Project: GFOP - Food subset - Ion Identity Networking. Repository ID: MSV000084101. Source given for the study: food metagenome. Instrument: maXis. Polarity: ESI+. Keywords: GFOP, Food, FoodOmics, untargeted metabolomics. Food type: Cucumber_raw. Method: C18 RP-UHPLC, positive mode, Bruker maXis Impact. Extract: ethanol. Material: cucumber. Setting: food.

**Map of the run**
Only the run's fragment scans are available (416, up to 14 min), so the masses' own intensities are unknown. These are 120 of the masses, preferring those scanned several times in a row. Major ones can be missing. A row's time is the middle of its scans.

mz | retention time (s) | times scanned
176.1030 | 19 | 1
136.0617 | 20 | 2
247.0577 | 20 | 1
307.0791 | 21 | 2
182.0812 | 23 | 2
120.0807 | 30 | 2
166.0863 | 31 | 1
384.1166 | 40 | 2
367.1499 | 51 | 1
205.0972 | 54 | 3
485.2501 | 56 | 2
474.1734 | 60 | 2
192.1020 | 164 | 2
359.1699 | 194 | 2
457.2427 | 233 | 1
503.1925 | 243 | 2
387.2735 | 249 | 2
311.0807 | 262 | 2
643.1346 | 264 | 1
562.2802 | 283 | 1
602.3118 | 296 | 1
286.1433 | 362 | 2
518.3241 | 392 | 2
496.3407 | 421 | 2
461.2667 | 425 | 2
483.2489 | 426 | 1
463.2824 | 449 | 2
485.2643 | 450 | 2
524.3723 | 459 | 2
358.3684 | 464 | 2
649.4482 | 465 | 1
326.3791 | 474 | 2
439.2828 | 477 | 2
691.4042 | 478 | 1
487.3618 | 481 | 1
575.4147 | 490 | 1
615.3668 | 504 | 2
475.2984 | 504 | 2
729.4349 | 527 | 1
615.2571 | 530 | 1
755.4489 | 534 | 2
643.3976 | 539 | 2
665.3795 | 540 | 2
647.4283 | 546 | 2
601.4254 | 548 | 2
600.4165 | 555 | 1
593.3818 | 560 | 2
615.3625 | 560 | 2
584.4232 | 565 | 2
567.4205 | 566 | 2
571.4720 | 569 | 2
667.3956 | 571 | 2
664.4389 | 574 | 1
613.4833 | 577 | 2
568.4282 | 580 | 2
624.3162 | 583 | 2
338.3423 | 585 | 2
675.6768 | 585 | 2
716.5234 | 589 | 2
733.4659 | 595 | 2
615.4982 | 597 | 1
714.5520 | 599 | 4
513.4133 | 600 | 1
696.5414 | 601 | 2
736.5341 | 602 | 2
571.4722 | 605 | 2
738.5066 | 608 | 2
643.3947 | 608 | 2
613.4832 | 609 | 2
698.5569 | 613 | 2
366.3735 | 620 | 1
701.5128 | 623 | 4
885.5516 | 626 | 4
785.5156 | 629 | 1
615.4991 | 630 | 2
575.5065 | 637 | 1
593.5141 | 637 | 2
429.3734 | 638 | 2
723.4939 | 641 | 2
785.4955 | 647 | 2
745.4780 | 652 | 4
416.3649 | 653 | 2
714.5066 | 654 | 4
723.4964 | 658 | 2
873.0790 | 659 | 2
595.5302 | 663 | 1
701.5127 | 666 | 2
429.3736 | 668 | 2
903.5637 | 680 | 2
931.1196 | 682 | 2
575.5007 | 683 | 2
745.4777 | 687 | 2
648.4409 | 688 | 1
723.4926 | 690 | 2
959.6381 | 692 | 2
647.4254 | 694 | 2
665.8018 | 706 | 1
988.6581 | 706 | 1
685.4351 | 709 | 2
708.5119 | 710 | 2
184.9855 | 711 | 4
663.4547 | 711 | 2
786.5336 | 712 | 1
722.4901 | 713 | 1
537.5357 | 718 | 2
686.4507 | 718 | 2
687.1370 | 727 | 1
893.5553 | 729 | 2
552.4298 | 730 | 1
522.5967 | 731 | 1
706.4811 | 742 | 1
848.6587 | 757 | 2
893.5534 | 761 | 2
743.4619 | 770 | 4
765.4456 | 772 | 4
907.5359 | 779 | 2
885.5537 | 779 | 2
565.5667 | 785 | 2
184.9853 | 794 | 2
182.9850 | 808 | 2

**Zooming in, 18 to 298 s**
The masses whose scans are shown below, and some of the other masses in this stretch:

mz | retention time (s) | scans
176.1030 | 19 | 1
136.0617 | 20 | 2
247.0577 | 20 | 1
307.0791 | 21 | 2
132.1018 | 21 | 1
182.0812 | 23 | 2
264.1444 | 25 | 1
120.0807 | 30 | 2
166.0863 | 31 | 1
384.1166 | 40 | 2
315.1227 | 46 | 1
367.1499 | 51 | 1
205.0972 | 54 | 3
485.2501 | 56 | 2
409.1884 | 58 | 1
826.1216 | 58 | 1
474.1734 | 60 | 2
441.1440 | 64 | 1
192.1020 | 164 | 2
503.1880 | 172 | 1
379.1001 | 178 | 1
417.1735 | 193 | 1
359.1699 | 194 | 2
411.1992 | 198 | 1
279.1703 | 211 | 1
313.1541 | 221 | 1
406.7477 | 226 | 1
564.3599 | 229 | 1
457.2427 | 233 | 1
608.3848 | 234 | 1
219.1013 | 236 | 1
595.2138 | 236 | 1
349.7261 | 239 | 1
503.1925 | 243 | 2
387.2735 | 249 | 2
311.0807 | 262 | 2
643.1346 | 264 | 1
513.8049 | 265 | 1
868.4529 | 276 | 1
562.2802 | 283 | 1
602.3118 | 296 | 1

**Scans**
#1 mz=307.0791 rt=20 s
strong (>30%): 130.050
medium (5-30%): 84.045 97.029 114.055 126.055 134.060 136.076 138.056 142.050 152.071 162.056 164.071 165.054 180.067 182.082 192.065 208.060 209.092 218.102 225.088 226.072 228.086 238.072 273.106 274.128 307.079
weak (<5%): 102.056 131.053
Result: Low-mass fragments fit 152.071 C8H10NO2+, 142.050 C6H8NO3+, 136.076 C8H10NO+, 130.050 C5H8NO3+, 126.055 C6H8NO2+, 114.055 C5H8NO2+, 97.029 C5H5O2+, 84.045 C4H6NO+.

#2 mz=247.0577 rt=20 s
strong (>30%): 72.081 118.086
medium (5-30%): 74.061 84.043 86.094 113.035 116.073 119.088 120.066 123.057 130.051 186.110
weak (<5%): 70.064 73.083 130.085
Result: Ion formula probably C6H16O8P+. This spectrum alone may not be enough to confirm it. Some main peaks are unassigned, so the spectrum may be mixed.

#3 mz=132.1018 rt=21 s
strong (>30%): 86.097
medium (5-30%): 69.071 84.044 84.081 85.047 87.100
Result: Tentatively Leucine, CC(C)CC(N)C(=O)O or a related isomer (C6H13NO2, [M+H]+). Estimated probability 0.63. Class: Carboxylic acids and derivatives.
Peaks:
  86.097: C5H12N+ (loss of CH2O2)
  84.081: C5H10N+ (loss of CH4O2)
  84.044: C4H6NO+

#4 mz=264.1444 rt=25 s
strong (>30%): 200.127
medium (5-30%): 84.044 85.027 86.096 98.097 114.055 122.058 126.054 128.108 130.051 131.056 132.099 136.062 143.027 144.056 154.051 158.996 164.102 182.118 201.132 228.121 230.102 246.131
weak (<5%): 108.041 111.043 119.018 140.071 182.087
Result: Ion formula probably C11H22NO6+. This spectrum alone may not be enough to confirm it. Estimated probability 0.72.
Ranked candidates for C11H21NO6 [M+H]+:
  0.12 CC(C)CC(NCC(=O)C(O)C(O)CO)C(=O)O
  0.10 CC(C)CC(NCC1(O)OCC(O)C1O)C(=O)O (in silico)
  0.78 something else
Peaks:
  230.102: C10H16NO5+
  200.127: C10H18NO3+ (loss of CH2O2 + H2O)
  182.118: C10H16NO2+
  140.071: C7H10NO2+
  128.108: C7H14NO+
  126.054: C6H8NO2+
  114.055: C5H8NO2+
  111.043: C6H7O2+
  98.097: C6H12N+
  86.096: C5H12N+
  84.044: C4H6NO+

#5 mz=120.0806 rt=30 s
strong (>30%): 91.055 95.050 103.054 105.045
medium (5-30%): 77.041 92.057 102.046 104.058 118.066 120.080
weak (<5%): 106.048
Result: The ion is C8H10N+. This scan alone may not settle the call.

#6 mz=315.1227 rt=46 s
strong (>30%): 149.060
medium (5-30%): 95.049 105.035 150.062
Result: Likely Diethylene glycol dibenzoate, O=C(OCCOCCOC(=O)c1ccccc1)c1ccccc1 or a close isomer (C18H18O5, [M+H]+). Estimated probability 0.89.
Ranked candidates for C18H18O5 [M+H]+:
  0.42 Diethylene glycol dibenzoate, O=C(OCCOCCOC(=O)c1ccccc1)c1ccccc1
  0.58 something else
Peaks:
  149.060: C9H9O2+
  95.049: C6H7O+

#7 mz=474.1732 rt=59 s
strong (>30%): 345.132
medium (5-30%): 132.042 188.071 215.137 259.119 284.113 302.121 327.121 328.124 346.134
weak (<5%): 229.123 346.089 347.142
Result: Ion formula probably C20H24N7O7+. Estimated probability 0.53. Class: Carboxylic acids and derivatives.
Peaks:
  327.121: C15H15N6O3+
  302.121: C9H16N7O5+
  284.113: C13H18NO6+
  259.119: C13H15N4O2+
  188.071: C11H10NO2+

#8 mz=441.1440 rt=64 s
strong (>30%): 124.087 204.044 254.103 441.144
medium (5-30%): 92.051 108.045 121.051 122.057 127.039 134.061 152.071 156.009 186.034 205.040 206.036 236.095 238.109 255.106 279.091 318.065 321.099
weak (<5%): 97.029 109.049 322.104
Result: [M+H]+ of C18H24N4O7S, probably Cc1cc(C)nc(NS(=O)(=O)c2ccc(NC3OC(CO)C(O)C(O)C3O)cc2)n1. Estimated probability 0.75. Class: Benzene and substituted derivatives.
Ranked candidates for C18H24N4O7S [M+H]+:
  0.75 Cc1cc(C)nc(NS(=O)(=O)c2ccc(NC3OC(CO)C(O)C(O)C3O)cc2)n1
  0.25 something else
Peaks:
  441.144: C18H25N4O7S+ (precursor)
  318.065: C12H16NO7S+ (piece *S(=O)(=O)c1ccc(NC2OC(CO)C(O)C(O)C2O)cc1)
  279.091: C12H15N4O2S+ (piece *Nc1ccc(S(=O)(=O)Nc2nc(C)cc(C)n2)cc1)
  254.103: C12H16NO5+ (piece *c1ccc(NC2OC(CO)C(O)C(O)C2O)cc1)
  236.095: C9H18NO4S+
  152.071: C8H10NO2+
  134.061: C8H8NO+
  127.039: C6H7O3+
  124.087: C6H10N3+ (piece *Nc1nc(C)cc(C)n1)
  121.051: C5H5N4+
  108.045: C6H6NO+
  97.029: C5H5O2+

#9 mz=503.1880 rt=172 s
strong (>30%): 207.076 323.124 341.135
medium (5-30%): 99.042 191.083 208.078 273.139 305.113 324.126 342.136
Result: Neutral losses: C6H10O5 to 341.135, C6H12O6 to 323.124.

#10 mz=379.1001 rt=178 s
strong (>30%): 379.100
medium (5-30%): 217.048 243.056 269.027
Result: Ion formula probably C16H20NaO9+. Estimated probability 0.82.
Peaks:
  379.100: C16H20NaO9+ (precursor)
  269.027: C9H10NaO8+
  217.048: C10H10NaO4+

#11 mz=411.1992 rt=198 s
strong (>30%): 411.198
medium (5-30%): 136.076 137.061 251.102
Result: The ion is C19H32NaO8+. Another ion of the same compound would help confirm this.

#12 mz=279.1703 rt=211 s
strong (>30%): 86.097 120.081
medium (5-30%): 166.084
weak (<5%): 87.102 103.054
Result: Tentatively H-Phe-Leu-OH, CC(C)CC(NC(=O)C(N)Cc1ccccc1)C(=O)O or a related isomer (C15H22N2O3, [M+H]+). Estimated probability 0.54. Class: Carboxylic acids and derivatives.
Peaks:
  120.081: C8H10N+
  103.054: C8H7+

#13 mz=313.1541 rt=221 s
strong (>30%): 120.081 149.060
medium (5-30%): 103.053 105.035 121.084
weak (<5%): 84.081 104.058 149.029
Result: Tentatively Phe-Phe, NC(Cc1ccccc1)C(=O)NC(Cc1ccccc1)C(=O)O or a related isomer (C18H20N2O3, [M+H]+). Estimated probability 0.64. Class: Carboxylic acids and derivatives.
Peaks:
  149.060: C9H9O2+
  120.081: C8H10N+
  103.053: C8H7+

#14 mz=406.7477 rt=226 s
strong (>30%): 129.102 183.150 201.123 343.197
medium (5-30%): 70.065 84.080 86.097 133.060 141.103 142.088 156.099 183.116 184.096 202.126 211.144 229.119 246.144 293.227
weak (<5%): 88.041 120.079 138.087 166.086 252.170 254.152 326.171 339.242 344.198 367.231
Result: Low-mass fragments fit 86.097 C5H12N+, 70.065 C4H8N+.

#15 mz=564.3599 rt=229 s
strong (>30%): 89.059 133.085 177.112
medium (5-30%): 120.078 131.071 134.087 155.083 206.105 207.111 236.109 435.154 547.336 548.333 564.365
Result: The ion is C24H54NO13+. This scan alone may not settle the call.

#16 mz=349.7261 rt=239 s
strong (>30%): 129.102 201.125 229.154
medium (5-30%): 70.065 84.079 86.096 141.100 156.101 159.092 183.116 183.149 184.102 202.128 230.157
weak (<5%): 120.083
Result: Low-mass fragments fit 129.102 C6H13N2O+, 86.096 C5H12N+, 70.065 C4H8N+.

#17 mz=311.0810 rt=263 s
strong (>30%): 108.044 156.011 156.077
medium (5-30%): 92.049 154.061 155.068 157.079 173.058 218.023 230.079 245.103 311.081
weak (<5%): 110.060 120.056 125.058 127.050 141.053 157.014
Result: [M+H]+ of C12H14N4O4S, probably Sulfadimethoxine, COc1cc(NS(=O)(=O)c2ccc(N)cc2)nc(OC)n1. Estimated probability 0.79. Class: Benzene and substituted derivatives.
Ranked candidates for C12H14N4O4S [M+H]+:
  0.79 Sulfadimethoxine, COc1cc(NS(=O)(=O)c2ccc(N)cc2)nc(OC)n1
  0.09 sulphamoprine, COc1cc(OC)nc(NS(=O)(=O)c2ccc(N)cc2)n1
  0.05 Sulfadoxine, COc1ncnc(NS(=O)(=O)c2ccc(N)cc2)c1OC
  0.07 something else
Peaks:
  311.081: C12H15N4O4S+ (precursor)
  245.103: C12H13N4O2+ (loss of H2O2S)
  218.023: C6H8N3O4S+ (piece *S(=O)(=O)Nc1cc(OC)nc(OC)n1)
  156.077: C6H10N3O2+ (piece *Nc1cc(OC)nc(OC)n1)
  156.011: C6H6NO2S+ (piece *S(=O)(=O)c1ccc(N)cc1)
  154.061: C6H8N3O2+ (piece *Nc1cc(OC)nc(OC)n1)
  108.044: C6H6NO+
  92.049: C6H6N+ (piece *c1ccc(N)cc1)

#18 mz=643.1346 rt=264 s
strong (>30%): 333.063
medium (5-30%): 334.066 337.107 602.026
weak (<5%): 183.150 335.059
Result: Comes out with scan 17, and together they fit one molecule, C12H14N4O4S, as [M+H]+ there and [2M+Na]+ here. The ion is then C24H28N8NaO8S2+.

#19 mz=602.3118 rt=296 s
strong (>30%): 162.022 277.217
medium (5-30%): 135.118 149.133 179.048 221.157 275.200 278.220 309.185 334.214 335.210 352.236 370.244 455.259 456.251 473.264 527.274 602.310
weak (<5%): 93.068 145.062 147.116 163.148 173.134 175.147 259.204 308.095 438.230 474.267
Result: Ion formula probably C28H48N3O9S+. This spectrum alone may not be enough to confirm it. Estimated probability 0.62.
Peaks:
  602.310: C28H48N3O9S+ (precursor)
  473.264: C26H37N2O6+
  456.251: C22H38N3O5S+
  455.259: C23H39N2O5S+
  438.230: C23H36NO5S+
  370.244: C16H36NO8+
  277.217: C18H29O2+
  275.200: C18H27O2+
  221.157: C11H25O2S+
  163.148: C12H19+
  162.022: C5H8NO3S+
  149.133: C11H17+
  147.116: C11H15+

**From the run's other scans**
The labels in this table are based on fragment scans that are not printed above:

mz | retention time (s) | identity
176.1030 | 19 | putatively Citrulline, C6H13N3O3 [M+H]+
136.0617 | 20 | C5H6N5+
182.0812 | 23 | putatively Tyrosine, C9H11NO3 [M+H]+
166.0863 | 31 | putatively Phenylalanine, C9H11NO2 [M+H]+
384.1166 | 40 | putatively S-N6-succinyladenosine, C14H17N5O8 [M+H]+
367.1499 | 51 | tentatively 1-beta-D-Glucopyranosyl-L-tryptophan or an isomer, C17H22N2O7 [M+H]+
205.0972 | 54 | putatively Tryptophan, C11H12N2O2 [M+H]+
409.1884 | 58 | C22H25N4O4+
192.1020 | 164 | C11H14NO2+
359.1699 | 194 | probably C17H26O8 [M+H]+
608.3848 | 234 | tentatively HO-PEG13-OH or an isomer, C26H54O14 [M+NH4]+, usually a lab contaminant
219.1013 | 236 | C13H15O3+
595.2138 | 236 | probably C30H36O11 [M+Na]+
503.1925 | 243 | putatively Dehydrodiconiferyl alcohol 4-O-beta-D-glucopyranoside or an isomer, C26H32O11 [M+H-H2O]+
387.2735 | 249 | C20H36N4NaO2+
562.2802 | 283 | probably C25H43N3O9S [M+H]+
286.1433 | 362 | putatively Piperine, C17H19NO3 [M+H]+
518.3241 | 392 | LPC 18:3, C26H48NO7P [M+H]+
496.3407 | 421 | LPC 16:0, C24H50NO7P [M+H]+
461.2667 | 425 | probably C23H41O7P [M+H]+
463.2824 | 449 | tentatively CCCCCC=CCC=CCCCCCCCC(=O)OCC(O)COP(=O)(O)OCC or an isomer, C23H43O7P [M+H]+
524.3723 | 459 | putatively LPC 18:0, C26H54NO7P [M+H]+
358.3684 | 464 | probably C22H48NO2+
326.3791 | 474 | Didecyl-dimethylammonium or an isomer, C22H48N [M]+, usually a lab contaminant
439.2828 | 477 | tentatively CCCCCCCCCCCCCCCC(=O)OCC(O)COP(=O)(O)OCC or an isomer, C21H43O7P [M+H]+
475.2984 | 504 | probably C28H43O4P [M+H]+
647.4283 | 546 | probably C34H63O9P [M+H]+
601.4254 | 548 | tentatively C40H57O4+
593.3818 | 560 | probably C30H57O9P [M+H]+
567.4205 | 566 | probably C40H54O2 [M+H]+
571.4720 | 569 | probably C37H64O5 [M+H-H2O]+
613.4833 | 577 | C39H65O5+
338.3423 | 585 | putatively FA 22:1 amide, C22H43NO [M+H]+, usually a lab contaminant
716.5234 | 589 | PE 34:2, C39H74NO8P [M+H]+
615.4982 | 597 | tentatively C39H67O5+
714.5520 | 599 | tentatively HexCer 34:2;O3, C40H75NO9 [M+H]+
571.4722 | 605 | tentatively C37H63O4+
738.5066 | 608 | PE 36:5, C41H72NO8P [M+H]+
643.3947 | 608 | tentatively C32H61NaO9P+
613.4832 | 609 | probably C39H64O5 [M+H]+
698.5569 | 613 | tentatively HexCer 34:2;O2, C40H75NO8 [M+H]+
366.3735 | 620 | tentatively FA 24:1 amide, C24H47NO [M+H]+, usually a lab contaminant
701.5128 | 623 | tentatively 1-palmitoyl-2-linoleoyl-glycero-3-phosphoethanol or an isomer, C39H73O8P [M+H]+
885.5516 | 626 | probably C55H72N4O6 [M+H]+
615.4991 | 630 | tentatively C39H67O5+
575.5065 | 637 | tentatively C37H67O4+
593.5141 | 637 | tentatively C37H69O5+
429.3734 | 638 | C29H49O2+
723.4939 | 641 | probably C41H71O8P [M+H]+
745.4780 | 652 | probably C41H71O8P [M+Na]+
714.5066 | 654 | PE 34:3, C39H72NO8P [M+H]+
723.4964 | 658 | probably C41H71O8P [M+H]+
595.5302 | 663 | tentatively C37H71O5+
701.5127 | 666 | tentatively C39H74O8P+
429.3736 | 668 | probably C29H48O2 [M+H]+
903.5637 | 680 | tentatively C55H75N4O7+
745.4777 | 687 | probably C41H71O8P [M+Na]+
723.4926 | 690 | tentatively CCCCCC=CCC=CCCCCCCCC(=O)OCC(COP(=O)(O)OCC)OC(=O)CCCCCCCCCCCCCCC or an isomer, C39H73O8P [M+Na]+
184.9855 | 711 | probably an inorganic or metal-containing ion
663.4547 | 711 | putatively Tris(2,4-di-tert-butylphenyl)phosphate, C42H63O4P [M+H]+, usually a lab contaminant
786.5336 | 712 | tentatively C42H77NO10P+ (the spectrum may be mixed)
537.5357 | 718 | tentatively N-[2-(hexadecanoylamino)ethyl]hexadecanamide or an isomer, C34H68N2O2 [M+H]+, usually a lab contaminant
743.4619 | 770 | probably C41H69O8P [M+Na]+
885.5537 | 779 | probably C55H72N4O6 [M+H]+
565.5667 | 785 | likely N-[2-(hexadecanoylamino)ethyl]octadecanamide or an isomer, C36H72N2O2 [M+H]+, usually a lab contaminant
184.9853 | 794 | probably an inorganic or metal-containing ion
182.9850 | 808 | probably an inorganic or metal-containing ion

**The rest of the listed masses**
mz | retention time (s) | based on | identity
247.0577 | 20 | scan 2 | tentatively C6H16O8P+ (the spectrum may be mixed)
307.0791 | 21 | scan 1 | unassigned
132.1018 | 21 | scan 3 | tentatively Leucine or an isomer, C6H13NO2 [M+H]+
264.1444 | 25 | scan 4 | tentatively C11H22NO6+
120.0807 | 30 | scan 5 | probably C8H10N+
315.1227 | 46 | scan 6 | likely Diethylene glycol dibenzoate or an isomer, C18H18O5 [M+H]+, usually a lab contaminant
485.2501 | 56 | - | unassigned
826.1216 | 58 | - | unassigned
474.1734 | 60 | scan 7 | tentatively C20H24N7O7+
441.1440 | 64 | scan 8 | likely Cc1cc(C)nc(NS(=O)(=O)c2ccc(NC3OC(CO)C(O)C(O)C3O)cc2)n1, C18H24N4O7S [M+H]+
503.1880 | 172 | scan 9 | unassigned
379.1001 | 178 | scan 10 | tentatively C16H20NaO9+
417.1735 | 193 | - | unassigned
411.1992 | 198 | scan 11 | probably C19H32NaO8+
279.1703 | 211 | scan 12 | tentatively H-Phe-Leu-OH or an isomer, C15H22N2O3 [M+H]+
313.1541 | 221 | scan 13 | tentatively Phe-Phe or an isomer, C18H20N2O3 [M+H]+
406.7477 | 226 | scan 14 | unassigned
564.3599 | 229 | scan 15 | probably C24H54NO13+
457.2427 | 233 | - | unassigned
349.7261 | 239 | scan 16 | unassigned
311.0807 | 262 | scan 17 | likely Sulfadimethoxine, C12H14N4O4S [M+H]+, often an added standard
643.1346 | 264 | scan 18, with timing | probably [2M+Na]+ of the molecule that gives 311.0807 (likely Sulfadimethoxine), often an added standard
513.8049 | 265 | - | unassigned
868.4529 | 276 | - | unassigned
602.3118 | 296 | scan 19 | tentatively C28H48N3O9S+
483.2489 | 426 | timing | probably [M+Na]+ of the molecule that gives 461.2667 (C23H41O7P)
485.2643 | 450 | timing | probably [M+Na]+ of the molecule that gives 463.2824 (tentatively CCCCCC=CCC=CCCCCCCCC(=O)OCC(O)COP(=O)(O)OCC or an isomer)
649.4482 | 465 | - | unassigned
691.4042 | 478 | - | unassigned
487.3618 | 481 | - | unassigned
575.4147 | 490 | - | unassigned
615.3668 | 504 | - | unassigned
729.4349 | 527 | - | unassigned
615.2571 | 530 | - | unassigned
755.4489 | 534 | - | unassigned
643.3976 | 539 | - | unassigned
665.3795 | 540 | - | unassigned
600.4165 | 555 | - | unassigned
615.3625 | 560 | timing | probably [M+Na]+ of the molecule that gives 593.3818 (C30H57O9P)
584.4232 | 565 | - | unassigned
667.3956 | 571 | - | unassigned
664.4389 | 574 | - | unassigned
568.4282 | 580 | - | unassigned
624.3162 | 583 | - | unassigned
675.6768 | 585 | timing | probably [2M+H]+ of the molecule that gives 338.3423 (putatively FA 22:1 amide), usually a lab contaminant
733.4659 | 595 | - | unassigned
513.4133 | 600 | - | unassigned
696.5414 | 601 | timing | probably [M+H-H2O]+ of the molecule that gives 714.5520 (tentatively HexCer 34:2;O3)
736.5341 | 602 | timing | probably [M+Na]+ of the molecule that gives 714.5520 (tentatively HexCer 34:2;O3)
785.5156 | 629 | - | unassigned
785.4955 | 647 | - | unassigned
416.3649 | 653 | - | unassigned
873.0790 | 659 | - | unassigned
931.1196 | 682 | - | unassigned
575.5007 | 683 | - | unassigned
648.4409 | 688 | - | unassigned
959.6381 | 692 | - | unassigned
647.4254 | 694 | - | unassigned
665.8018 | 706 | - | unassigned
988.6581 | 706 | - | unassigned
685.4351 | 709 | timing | probably [M+Na]+ of the molecule that gives 663.4547 (putatively Tris(2,4-di-tert-butylphenyl)phosphate), usually a lab contaminant
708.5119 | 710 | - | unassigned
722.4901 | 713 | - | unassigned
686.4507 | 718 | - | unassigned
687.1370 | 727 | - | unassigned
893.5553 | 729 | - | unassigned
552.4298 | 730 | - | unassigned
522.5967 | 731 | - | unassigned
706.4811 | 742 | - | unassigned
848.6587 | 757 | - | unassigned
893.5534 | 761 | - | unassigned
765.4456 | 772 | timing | probably [M+2Na-H]+ of the molecule that gives 743.4619 (C41H69O8P)
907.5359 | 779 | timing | probably [M+Na]+ of the molecule that gives 885.5537 (C55H72N4O6)

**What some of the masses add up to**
- At 262 s, 2 masses probably come from one molecule, likely Sulfadimethoxine (C12H14N4O4S), often an added standard: 311.0807 [M+H]+ and 643.1346 [2M+Na]+.
- At 425 s, 2 masses probably come from one molecule, C23H41O7P: 461.2667 [M+H]+ and 483.2489 [M+Na]+.
- At 449 s, 2 masses probably come from one molecule, tentatively CCCCCC=CCC=CCCCCCCCC(=O)OCC(O)COP(=O)(O)OCC or an isomer (C23H43O7P): 463.2824 [M+H]+ and 485.2643 [M+Na]+.
- At 560 s, 2 masses probably come from one molecule, C30H57O9P: 593.3818 [M+H]+ and 615.3625 [M+Na]+.
- At 585 s, 2 masses probably come from one molecule, putatively FA 22:1 amide (C22H43NO), usually a lab contaminant: 338.3423 [M+H]+ and 675.6768 [2M+H]+.
- At 599 s, 3 masses probably come from one molecule, tentatively HexCer 34:2;O3 (C40H75NO9): 714.5520 [M+H]+, 736.5341 [M+Na]+ and 696.5414 [M+H-H2O]+.
- At 711 s, 2 masses probably come from one molecule, putatively Tris(2,4-di-tert-butylphenyl)phosphate (C42H63O4P), usually a lab contaminant: 663.4547 [M+H]+ and 685.4351 [M+Na]+.
- At 770 s, 2 masses probably come from one molecule, C41H69O8P: 743.4619 [M+Na]+ and 765.4456 [M+2Na-H]+.
- At 779 s, 2 masses probably come from one molecule, C55H72N4O6: 885.5537 [M+H]+ and 907.5359 [M+Na]+.